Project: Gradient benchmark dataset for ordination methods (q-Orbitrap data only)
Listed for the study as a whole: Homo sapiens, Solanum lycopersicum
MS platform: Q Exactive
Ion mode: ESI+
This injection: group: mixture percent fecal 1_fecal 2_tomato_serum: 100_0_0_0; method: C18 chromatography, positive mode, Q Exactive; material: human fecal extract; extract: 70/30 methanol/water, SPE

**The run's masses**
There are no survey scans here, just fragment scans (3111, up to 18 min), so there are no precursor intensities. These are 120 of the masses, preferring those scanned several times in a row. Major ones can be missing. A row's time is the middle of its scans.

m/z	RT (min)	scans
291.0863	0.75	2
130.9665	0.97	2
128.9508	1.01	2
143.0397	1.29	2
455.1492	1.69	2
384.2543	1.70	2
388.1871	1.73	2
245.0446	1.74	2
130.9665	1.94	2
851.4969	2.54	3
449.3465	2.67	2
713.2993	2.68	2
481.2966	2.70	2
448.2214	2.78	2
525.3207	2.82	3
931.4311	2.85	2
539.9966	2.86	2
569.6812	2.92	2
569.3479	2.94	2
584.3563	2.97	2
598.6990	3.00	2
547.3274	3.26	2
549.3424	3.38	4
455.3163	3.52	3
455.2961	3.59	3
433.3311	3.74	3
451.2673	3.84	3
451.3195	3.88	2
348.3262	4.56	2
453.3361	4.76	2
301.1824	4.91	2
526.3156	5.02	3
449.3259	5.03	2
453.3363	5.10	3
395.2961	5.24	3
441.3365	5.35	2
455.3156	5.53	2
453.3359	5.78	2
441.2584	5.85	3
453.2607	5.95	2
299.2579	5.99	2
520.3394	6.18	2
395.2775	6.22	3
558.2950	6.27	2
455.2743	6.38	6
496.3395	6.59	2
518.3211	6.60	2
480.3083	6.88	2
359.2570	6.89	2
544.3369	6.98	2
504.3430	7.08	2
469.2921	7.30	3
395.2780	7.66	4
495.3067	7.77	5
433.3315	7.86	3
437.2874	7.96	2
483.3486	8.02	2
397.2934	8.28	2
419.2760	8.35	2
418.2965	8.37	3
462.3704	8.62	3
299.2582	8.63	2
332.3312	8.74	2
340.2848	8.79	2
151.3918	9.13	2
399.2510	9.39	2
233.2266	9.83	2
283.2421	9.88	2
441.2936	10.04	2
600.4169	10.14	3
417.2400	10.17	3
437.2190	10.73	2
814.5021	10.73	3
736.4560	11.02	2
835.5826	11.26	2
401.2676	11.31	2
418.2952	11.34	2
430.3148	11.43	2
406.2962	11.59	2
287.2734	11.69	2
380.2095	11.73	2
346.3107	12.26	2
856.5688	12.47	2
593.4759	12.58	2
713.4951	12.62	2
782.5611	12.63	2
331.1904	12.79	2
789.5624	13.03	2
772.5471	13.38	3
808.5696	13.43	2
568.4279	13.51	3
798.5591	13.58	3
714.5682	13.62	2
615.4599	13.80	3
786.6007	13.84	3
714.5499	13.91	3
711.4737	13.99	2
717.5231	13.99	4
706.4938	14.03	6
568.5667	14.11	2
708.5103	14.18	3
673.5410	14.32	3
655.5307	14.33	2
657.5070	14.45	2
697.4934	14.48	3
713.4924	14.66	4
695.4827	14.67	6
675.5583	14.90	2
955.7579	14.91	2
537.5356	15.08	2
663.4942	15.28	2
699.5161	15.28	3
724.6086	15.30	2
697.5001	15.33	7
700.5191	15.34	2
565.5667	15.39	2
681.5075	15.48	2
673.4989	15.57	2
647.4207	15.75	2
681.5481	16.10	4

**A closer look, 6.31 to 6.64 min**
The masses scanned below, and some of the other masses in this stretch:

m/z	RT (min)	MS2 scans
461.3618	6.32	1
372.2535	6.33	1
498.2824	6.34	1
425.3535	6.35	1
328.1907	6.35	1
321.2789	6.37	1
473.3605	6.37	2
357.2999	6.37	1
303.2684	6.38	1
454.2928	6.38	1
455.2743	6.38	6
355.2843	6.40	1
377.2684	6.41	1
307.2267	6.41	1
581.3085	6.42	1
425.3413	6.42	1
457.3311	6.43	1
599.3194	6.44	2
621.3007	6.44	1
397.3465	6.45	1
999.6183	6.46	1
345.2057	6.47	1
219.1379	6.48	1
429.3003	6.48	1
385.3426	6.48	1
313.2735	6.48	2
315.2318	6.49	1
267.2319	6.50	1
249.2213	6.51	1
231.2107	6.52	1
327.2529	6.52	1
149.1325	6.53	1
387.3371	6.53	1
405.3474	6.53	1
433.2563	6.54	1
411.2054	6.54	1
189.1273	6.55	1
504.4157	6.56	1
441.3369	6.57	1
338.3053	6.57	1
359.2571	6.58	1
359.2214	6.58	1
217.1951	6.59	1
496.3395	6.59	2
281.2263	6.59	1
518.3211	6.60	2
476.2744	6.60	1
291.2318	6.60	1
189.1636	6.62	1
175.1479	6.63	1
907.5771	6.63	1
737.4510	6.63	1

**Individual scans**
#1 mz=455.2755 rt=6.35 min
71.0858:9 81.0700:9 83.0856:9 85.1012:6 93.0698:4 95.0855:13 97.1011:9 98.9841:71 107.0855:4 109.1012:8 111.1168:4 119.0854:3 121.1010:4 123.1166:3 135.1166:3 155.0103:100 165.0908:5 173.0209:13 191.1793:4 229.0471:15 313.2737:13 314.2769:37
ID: Tentatively the lipid LPG O-15:1 (C21H43O8P, [M+H]+). A better scan would help confirm this. (p = 0.61).
Annotated peaks:
  313.2737 = C19H37O3+
  229.0471 = C6H14O7P+
  173.0209 = C3H10O6P+
  165.0908 = C10H13O2+
  155.0103 = C3H8O5P+
  109.1012 = C8H13+
  98.9841 = H4O4P+
  97.1011 = C7H13+
  95.0855 = C7H11+
  85.1012 = C6H13+
  83.0856 = C6H11+
  81.0700 = C6H9+
  71.0858 = C5H11+

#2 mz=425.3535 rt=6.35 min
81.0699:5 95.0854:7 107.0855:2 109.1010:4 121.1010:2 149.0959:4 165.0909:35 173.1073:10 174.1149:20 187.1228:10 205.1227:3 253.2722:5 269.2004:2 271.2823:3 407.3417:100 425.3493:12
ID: Losses from the precursor: H2O to 407.3417. Small ions: 173.1073 C11H13N2+, 95.0854 C7H11+. No formula scored well. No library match.

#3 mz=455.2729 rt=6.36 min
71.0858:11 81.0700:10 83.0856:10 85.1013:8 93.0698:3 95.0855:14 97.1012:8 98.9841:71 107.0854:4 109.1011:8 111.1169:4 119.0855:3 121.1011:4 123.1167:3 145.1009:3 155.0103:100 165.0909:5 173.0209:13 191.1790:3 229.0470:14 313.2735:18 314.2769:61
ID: Small ions: 109.1011 C8H13+, 97.1012 C7H13+, 95.0855 C7H11+, 85.1013 C6H13+, 83.0856 C6H11+, 81.0700 C6H9+, 71.0858 C5H11+. No formula scored well. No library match.

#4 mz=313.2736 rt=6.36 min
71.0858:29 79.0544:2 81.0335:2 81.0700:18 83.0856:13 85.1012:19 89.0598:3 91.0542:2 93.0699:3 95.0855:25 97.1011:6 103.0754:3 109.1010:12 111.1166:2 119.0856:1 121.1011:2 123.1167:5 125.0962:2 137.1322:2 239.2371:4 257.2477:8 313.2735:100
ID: Ion formula C19H37O3+; adduct and structure open. (p = 1.00). Likely class: Glycerolipids. May be an in-source fragment.
Annotated peaks:
  313.2735 = precursor
  257.2477 = C16H33O2+ (C3H4O lost)
  239.2371 = C16H31O+ (C3H6O2 lost)
  137.1322 = C10H17+
  125.0962 = C8H13O+
  119.0856 = C9H11+
  111.1166 = C8H15+
  109.1010 = C8H13+
  103.0754 = C5H11O2+
  97.1011 = C7H13+
  95.0855 = C7H11+
  93.0699 = C7H9+
  91.0542 = C7H7+
  85.1012 = C6H13+
  83.0856 = C6H11+
  81.0700 = C6H9+
  81.0335 = C5H5O+
  79.0544 = C6H7+
  71.0858 = C5H11+

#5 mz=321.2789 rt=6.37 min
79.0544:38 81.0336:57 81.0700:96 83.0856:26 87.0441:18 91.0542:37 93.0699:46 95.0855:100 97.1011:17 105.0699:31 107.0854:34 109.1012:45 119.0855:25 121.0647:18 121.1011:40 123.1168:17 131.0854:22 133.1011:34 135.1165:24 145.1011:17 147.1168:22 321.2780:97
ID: Ion formula C21H37O2+; adduct and structure open. (p = 1.00).
Annotated peaks:
  321.2780 = precursor
  147.1168 = C11H15+
  145.1011 = C11H13+
  131.0854 = C10H11+
  121.0647 = C8H9O+
  119.0855 = C9H11+
  109.1012 = C8H13+
  107.0854 = C8H11+
  105.0699 = C8H9+
  97.1011 = C7H13+
  95.0855 = C7H11+
  93.0699 = C7H9+
  91.0542 = C7H7+
  87.0441 = C4H7O2+
  83.0856 = C6H11+
  81.0700 = C6H9+
  81.0336 = C5H5O+
  79.0544 = C6H7+

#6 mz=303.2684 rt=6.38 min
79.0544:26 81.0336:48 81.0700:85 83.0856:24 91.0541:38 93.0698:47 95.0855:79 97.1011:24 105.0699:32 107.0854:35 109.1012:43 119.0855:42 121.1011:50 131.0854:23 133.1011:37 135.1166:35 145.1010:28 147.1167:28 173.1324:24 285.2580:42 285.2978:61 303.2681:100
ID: Ion formula C21H35O+; adduct and structure open. (p = 1.00).
Structure candidates for C21H34O [M+H]+, most likely first:
  2-[(8Z,11Z)-heptadeca-8,11-dienyl]furan, CCCCCC=CCC=CCCCCCCCc1ccco1 11%
  not listed 89%
Annotated peaks:
  303.2681 = precursor
  285.2580 = C21H33+ (H2O lost)
  173.1324 = C13H17+
  147.1167 = C11H15+
  145.1010 = C11H13+
  131.0854 = C10H11+
  119.0855 = C9H11+
  109.1012 = C8H13+
  107.0854 = C8H11+
  105.0699 = C8H9+
  97.1011 = C7H13+
  95.0855 = C7H11+
  93.0698 = C7H9+
  91.0541 = C7H7+
  83.0856 = C6H11+
  81.0700 = C6H9+
  81.0336 = C5H5O+
  79.0544 = C6H7+

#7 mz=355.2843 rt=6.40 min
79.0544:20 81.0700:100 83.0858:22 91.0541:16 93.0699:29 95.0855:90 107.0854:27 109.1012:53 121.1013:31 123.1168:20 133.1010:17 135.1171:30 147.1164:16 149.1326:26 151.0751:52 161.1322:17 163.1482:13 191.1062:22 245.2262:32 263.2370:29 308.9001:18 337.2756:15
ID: Probably MG 18:2, C21H38O4, as [M+H]+. (p = 0.78).
Annotated peaks:
  263.2370 = C18H31O+ (C3H8O3 lost)
  245.2262 = C18H29+
  191.1062 = C12H15O2+
  163.1482 = C12H19+
  161.1322 = C12H17+
  151.0751 = C9H11O2+
  149.1326 = C11H17+
  147.1164 = C11H15+
  109.1012 = C8H13+
  107.0854 = C8H11+
  95.0855 = C7H11+
  93.0699 = C7H9+
  91.0541 = C7H7+
  83.0858 = C6H11+
  81.0700 = C6H9+
  79.0544 = C6H7+

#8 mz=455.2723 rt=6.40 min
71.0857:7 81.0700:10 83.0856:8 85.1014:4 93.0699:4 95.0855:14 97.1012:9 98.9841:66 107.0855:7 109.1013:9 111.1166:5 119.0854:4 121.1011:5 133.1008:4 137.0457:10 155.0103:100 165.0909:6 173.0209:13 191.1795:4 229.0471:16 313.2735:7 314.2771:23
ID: Small ions: 137.0457 C5H5N4O+, 109.1013 C8H13+, 107.0855 C8H11+, 97.1012 C7H13+, 95.0855 C7H11+, 83.0856 C6H11+, 81.0700 C6H9+, 71.0857 C5H11+. No formula scored well. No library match.

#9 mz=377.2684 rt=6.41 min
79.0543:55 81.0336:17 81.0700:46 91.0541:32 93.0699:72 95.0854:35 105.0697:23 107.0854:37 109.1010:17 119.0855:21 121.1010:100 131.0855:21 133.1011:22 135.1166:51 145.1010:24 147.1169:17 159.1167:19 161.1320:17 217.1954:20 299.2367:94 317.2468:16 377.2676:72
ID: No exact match. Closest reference: [12-hydroxy-6-(hydroxymethyl)-10-methyl-2-(4-methylpent-3-enyl)dodeca-2,6,10-trienyl] acetate, CC(=O)OCC(=CCCC(=CCCC(C)=CCO)CO)CCC=C(C)C ([M+H-H2O]+ 347.2581), shifted by +30.0106 (+CH2O). (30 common, 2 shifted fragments) That gives C23H37O4+. The link is tentative.
Annotated peaks:
  377.2676 = precursor
  317.2468 = C21H33O2+ (C2H4O2 lost)
  299.2367 = C21H31O+ (C2H6O3 lost)
  161.1320 = C12H17+
  159.1167 = C12H15+
  147.1169 = C11H15+
  145.1010 = C11H13+
  131.0855 = C10H11+
  119.0855 = C9H11+
  109.1010 = C8H13+
  107.0854 = C8H11+
  105.0697 = C8H9+
  95.0854 = C7H11+
  93.0699 = C7H9+
  91.0541 = C7H7+
  81.0700 = C6H9+
  79.0543 = C6H7+

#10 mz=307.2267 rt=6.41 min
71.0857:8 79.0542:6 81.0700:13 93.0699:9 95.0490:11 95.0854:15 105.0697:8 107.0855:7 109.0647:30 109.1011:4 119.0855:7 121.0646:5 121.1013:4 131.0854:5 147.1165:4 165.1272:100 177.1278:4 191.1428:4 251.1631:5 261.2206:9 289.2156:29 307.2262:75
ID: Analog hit: FA 18:3;O | [M+H-H2O]+ | delta +30.0106 | +CH2O. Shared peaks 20, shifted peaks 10. Ion formula C19H31O3+. The formula is firmer than the structure.
Annotated peaks:
  307.2262 = precursor
  289.2156 = C19H29O2+ (H2O lost)
  261.2206 = C18H29O+ (CH2O2 lost)
  191.1428 = C13H19O+
  177.1278 = C12H17O+
  165.1272 = C11H17O+
  147.1165 = C11H15+
  131.0854 = C10H11+
  121.0646 = C8H9O+
  119.0855 = C9H11+
  109.1011 = C8H13+
  109.0647 = C7H9O+
  107.0855 = C8H11+
  105.0697 = C8H9+
  95.0854 = C7H11+
  93.0699 = C7H9+
  81.0700 = C6H9+
  79.0542 = C6H7+

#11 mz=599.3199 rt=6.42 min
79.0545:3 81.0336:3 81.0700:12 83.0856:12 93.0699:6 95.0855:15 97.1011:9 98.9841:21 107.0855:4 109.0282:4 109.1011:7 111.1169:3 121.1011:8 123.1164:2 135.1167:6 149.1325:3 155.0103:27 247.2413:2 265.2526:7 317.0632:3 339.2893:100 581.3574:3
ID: Lipid LPI 18:1 (C27H51O12P, [M+H]+); chains and positions are not fixed. (p = 0.94).
Annotated peaks:
  339.2893 = C21H39O3+
  265.2526 = C18H33O+
  155.0103 = C3H8O5P+
  109.1011 = C8H13+
  107.0855 = C8H11+
  98.9841 = H4O4P+
  97.1011 = C7H13+
  95.0855 = C7H11+
  93.0699 = C7H9+
  83.0856 = C6H11+
  81.0700 = C6H9+

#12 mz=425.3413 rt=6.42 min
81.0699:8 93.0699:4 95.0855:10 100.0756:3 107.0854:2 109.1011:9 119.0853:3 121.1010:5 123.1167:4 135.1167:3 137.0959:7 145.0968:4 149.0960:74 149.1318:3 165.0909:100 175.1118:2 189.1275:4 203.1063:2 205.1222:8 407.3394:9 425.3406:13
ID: Tentatively alpha-Tocotrienol, CC(C)=CCCC(C)=CCCC(C)=CCCC1(C)CCc2c(C)c(O)c(C)c(C)c2O1 or a related isomer (C29H44O2, [M+H]+). (p = 0.51). Likely class: Prenol lipids.
Structure candidates, most likely first:
  alpha-Tocotrienol, CC(C)=CCCC(C)=CCCC(C)=CCCC1(C)CCc2c(C)c(O)c(C)c(C)c2O1 as [M+H]+ 25%
  CC(C)=CCCC(C)=CCCC(C)=CCCC(C)(O)CCc1c(C)c(O)c(C)c(C)c1O as [M+H-H2O]+ 8%
  CC(C)=CCCC(C)=CCCC(C)=CCCC(C)(O)CCc1c(C)c(C)c(O)c(O)c1C as [M+H-H2O]+ 7%
  CC(C)=CCCC(C)=CCCC(C)=CCCC(C)(O)CCc1c(C)c(C)c(C)c(O)c1O as [M+H-H2O]+ 5%
  C=CC(=C(C)CCC=C(C)CCCC(C)C)C1(C)CCc2c(C)c(O)c(C)c(C)c2O1 as [M+H]+ 5%
  not listed 50%
Annotated peaks:
  425.3406 = precursor
  205.1222 = C13H17O2+
  165.0909 = C10H13O2+
  149.0960 = C10H13O+
  137.0959 = C9H13O+
  109.1011 = C8H13+
  95.0855 = C7H11+
  81.0699 = C6H9+

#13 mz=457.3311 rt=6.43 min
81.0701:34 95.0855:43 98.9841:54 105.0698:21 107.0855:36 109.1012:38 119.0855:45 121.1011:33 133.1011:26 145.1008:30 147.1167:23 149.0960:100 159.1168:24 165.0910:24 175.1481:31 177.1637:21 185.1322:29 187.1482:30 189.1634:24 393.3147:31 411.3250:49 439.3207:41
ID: Likely formula C29H44O4 ([M+H]+, ion C29H45O4+). (p = 0.85).
Structure candidates for C29H44O4 [M+H]+, most likely first:
  30-Norhederagenin, C=C1CCC2(C(=O)O)CCC3(C)C(=CCC4C5(C)CCC(O)C(C)(CO)C5CCC43C)C2C1 11%
  CC(C)=CCCC1=C2C(CC3(C)C2CC(O)C2C4(C)CCC(O)C(C)C4CCC23C)OC1=O 4%
  not listed 85%
Annotated peaks:
  439.3207 = C29H43O3+ (H2O lost)
  411.3250 = C28H43O2+ (CH2O2 lost)
  393.3147 = C28H41O+ (CH2O2 + H2O lost)
  189.1634 = C14H21+
  187.1482 = C14H19+
  185.1322 = C14H17+
  177.1637 = C13H21+
  175.1481 = C13H19+
  165.0910 = C10H13O2+
  159.1168 = C12H15+
  149.0960 = C10H13O+
  147.1167 = C11H15+
  145.1008 = C11H13+
  119.0855 = C9H11+
  109.1012 = C8H13+
  107.0855 = C8H11+
  105.0698 = C8H9+
  95.0855 = C7H11+
  81.0701 = C6H9+

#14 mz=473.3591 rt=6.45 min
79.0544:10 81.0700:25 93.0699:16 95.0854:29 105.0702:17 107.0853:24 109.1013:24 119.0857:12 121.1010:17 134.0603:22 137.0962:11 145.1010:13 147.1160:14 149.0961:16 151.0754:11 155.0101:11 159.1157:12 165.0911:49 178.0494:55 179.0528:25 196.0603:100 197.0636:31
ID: Small ions: 165.0911 C10H13O2+, 151.0754 C9H11O2+, 149.0961 C10H13O+, 145.1010 C11H13+, 137.0962 C9H13O+, 119.0857 C9H11+, 109.1013 C8H13+, 107.0853 C8H11+, 105.0702 C8H9+, 95.0854 C7H11+, 93.0699 C7H9+, 81.0700 C6H9+, 79.0544 C6H7+. No formula scored well. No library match.

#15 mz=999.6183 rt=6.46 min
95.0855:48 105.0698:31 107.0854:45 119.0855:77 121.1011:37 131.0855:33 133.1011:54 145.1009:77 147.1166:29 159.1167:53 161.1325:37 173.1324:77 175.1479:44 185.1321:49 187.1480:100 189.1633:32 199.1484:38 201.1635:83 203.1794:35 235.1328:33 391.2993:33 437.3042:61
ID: Small ions: 173.1324 C13H17+, 161.1325 C12H17+, 159.1167 C12H15+, 147.1166 C11H15+, 145.1009 C11H13+, 131.0855 C10H11+, 119.0855 C9H11+, 107.0854 C8H11+, 105.0698 C8H9+, 95.0855 C7H11+. No formula scored well. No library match.

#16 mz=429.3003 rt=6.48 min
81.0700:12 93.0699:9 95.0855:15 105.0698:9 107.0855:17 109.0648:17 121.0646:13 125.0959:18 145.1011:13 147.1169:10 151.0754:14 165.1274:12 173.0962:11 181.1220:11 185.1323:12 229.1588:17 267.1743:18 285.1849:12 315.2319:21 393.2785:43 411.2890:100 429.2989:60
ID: Likely formula C27H40O4 ([M+H]+, ion C27H41O4+). (p = 0.84). Likely class: Steroids and steroid derivatives.
Structure candidates for C27H40O4 [M+H]+, most likely first:
  CC1CCC2(OC1)OC1CC3C4CCC5=CC(O)CCC5(C)C4C(=O)CC3(C)C1C2C 7%
  CC1CCC2(OC1)OC1CC3C4CCC5CC(=O)C=CC5(C)C4CCC3(C)C1(O)C2C (in silico) 5%
  CC1CCC2(OC1)OC1CC3C4CC(=O)C5(O)CC=CCC5(C)C4CCC3(C)C1C2C 3%
  not listed 85%
Annotated peaks:
  429.2989 = precursor
  411.2890 = C27H39O3+ (H2O lost)
  393.2785 = C27H37O2+ (2 H2O lost)
  315.2319 = C21H31O2+
  285.1849 = C19H25O2+
  267.1743 = C19H23O+
  229.1588 = C16H21O+
  185.1323 = C14H17+
  181.1220 = C11H17O2+
  173.0962 = C12H13O+
  165.1274 = C11H17O+
  151.0754 = C9H11O2+
  147.1169 = C11H15+
  145.1011 = C11H13+
  125.0959 = C8H13O+
  121.0646 = C8H9O+
  109.0648 = C7H9O+
  107.0855 = C8H11+
  105.0698 = C8H9+
  95.0855 = C7H11+
  93.0699 = C7H9+
  81.0700 = C6H9+

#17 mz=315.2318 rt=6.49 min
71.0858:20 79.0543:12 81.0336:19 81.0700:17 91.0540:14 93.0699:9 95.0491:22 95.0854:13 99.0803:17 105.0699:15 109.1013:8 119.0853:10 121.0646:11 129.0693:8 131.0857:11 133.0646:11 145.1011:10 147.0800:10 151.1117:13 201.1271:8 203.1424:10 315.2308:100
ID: Ion formula C21H31O2+; adduct and structure open. (p = 0.98).
Annotated peaks:
  315.2308 = precursor
  203.1424 = C14H19O+
  201.1271 = C14H17O+
  151.1117 = C10H15O+
  147.0800 = C10H11O+
  145.1011 = C11H13+
  133.0646 = C9H9O+
  131.0857 = C10H11+
  129.0693 = C10H9+
  121.0646 = C8H9O+
  119.0853 = C9H11+
  109.1013 = C8H13+
  105.0699 = C8H9+
  99.0803 = C6H11O+
  95.0854 = C7H11+
  95.0491 = C6H7O+
  93.0699 = C7H9+
  91.0540 = C7H7+
  81.0700 = C6H9+
  81.0336 = C5H5O+
  79.0543 = C6H7+
  71.0858 = C5H11+

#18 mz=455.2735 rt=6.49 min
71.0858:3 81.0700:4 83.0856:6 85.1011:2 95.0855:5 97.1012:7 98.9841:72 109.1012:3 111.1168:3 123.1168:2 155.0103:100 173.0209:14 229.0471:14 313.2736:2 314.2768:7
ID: Small ions: 97.1012 C7H13+, 95.0855 C7H11+, 83.0856 C6H11+. No formula scored well. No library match.

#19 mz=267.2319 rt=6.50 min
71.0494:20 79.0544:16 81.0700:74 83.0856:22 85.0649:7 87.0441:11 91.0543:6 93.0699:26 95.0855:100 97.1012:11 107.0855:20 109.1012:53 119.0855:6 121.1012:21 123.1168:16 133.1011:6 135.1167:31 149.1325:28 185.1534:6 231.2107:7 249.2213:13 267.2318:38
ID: Ion formula C17H31O2+; adduct and structure open. (p = 0.99).
Annotated peaks:
  267.2318 = precursor
  249.2213 = C17H29O+ (H2O lost)
  231.2107 = C17H27+ (2 H2O lost)
  185.1534 = C11H21O2+ (C6H10 lost)
  149.1325 = C11H17+
  119.0855 = C9H11+
  109.1012 = C8H13+
  107.0855 = C8H11+
  97.1012 = C7H13+
  95.0855 = C7H11+
  93.0699 = C7H9+
  91.0543 = C7H7+
  87.0441 = C4H7O2+
  85.0649 = C5H9O+
  83.0856 = C6H11+
  81.0700 = C6H9+
  79.0544 = C6H7+
  71.0494 = C4H7O+

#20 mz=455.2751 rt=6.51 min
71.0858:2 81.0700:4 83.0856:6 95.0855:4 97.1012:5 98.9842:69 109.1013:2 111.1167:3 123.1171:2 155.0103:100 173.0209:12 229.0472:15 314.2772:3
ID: Ion formula C21H44O8P+; adduct and structure open. (p = 0.98). Likely class: Glycerophospholipids.
Annotated peaks:
  229.0472 = C6H14O7P+
  173.0209 = C3H10O6P+
  155.0103 = C3H8O5P+
  98.9842 = H4O4P+
  97.1012 = C7H13+
  95.0855 = C7H11+
  83.0856 = C6H11+

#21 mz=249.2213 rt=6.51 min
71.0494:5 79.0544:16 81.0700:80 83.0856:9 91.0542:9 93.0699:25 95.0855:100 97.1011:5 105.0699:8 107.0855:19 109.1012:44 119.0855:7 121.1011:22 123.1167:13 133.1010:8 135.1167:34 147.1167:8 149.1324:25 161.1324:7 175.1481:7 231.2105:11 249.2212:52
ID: Ion formula C17H29O+; adduct and structure open. (p = 1.00).
Annotated peaks:
  249.2212 = precursor
  231.2105 = C17H27+ (H2O lost)
  175.1481 = C13H19+ (C4H10O lost)
  161.1324 = C12H17+ (C5H12O lost)
  149.1324 = C11H17+
  147.1167 = C11H15+
  119.0855 = C9H11+
  109.1012 = C8H13+
  107.0855 = C8H11+
  105.0699 = C8H9+
  97.1011 = C7H13+
  95.0855 = C7H11+
  93.0699 = C7H9+
  91.0542 = C7H7+
  83.0856 = C6H11+
  81.0700 = C6H9+
  79.0544 = C6H7+
  71.0494 = C4H7O+

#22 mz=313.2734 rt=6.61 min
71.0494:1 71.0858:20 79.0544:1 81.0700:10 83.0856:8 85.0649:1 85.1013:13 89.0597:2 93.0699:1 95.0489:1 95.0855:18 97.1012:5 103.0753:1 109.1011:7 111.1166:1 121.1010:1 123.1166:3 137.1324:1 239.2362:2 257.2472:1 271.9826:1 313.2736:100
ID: Ion formula C19H37O3+; adduct and structure open. (p = 1.00). Likely class: Glycerolipids.
Annotated peaks:
  313.2736 = precursor
  257.2472 = C16H33O2+ (C3H4O lost)
  239.2362 = C16H31O+ (C3H6O2 lost)
  137.1324 = C10H17+
  111.1166 = C8H15+
  109.1011 = C8H13+
  103.0753 = C5H11O2+
  97.1012 = C7H13+
  95.0855 = C7H11+
  95.0489 = C6H7O+
  85.1013 = C6H13+
  83.0856 = C6H11+
  81.0700 = C6H9+
  79.0544 = C6H7+
  71.0858 = C5H11+
  71.0494 = C4H7O+

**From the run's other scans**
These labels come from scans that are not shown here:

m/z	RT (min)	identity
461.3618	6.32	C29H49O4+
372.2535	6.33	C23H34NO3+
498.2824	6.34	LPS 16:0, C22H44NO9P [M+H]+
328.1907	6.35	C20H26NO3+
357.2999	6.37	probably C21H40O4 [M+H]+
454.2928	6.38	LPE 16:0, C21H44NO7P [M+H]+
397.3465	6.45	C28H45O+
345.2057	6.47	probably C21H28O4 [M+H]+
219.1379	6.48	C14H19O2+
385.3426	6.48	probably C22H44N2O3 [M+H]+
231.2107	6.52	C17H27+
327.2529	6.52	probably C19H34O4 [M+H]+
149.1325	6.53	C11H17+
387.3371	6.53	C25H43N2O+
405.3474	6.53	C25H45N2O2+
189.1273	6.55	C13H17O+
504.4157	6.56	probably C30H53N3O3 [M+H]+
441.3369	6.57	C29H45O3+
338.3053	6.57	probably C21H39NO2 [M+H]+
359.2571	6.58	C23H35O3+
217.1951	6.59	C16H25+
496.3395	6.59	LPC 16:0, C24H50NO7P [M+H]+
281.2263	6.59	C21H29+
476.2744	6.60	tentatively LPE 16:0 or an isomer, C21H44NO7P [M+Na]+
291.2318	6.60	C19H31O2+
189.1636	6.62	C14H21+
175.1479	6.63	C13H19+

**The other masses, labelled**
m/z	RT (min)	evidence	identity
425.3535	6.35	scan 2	no label
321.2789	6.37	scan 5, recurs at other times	C21H37O2+ (perhaps background, or a peak's tail)
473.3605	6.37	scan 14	no label
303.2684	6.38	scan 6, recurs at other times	C21H35O+ (perhaps background, or a peak's tail)
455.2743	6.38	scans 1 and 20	tentatively LPG O-15:1, C21H43O8P [M+H]+
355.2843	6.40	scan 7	likely MG 18:2, C21H38O4 [M+H]+
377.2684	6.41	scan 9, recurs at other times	C23H37O4+ (perhaps background, or a peak's tail)
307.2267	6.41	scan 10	C19H31O3+
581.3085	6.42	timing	probably [M+H-H2O]+ of the molecule that gives 599.3194 (LPI 18:1)
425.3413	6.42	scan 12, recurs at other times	tentatively alpha-Tocotrienol or an isomer, C29H44O2 [M+H]+ (perhaps background, or a peak's tail)
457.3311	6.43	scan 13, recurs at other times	probably C29H44O4 [M+H]+ (perhaps background, or a peak's tail)
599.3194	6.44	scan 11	LPI 18:1, C27H51O12P [M+H]+
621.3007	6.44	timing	probably [M+Na]+ of the molecule that gives 599.3194 (LPI 18:1)
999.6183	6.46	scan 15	no label
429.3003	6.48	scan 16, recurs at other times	probably C27H40O4 [M+H]+ (perhaps background, or a peak's tail)
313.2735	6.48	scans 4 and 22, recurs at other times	C19H37O3+ (perhaps background, or a peak's tail)
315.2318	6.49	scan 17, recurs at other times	C21H31O2+ (perhaps background, or a peak's tail)
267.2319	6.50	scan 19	C17H31O2+
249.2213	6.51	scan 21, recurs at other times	C17H29O+ (perhaps background, or a peak's tail)
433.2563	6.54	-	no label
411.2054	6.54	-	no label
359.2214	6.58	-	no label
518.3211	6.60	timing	probably [M+Na]+ of the molecule that gives 496.3395 (LPC 16:0)
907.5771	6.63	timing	probably [2M+H]+ of the molecule that gives 476.2744 (tentatively LPE 16:0 or an isomer)
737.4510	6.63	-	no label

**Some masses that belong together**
- At 6.44 min, 3 masses probably come from one molecule, LPI 18:1 (C27H51O12P): 599.3194 [M+H]+, 621.3007 [M+Na]+ and 581.3085 [M+H-H2O]+.
- At 6.59 min, 2 masses probably come from one molecule, LPC 16:0 (C24H50NO7P): 496.3395 [M+H]+ and 518.3211 [M+Na]+.
- At 6.60 min, 2 masses probably come from one molecule, tentatively LPE 16:0 or an isomer (C21H44NO7P): 476.2744 [M+Na]+ and 907.5771 [2M+H]+.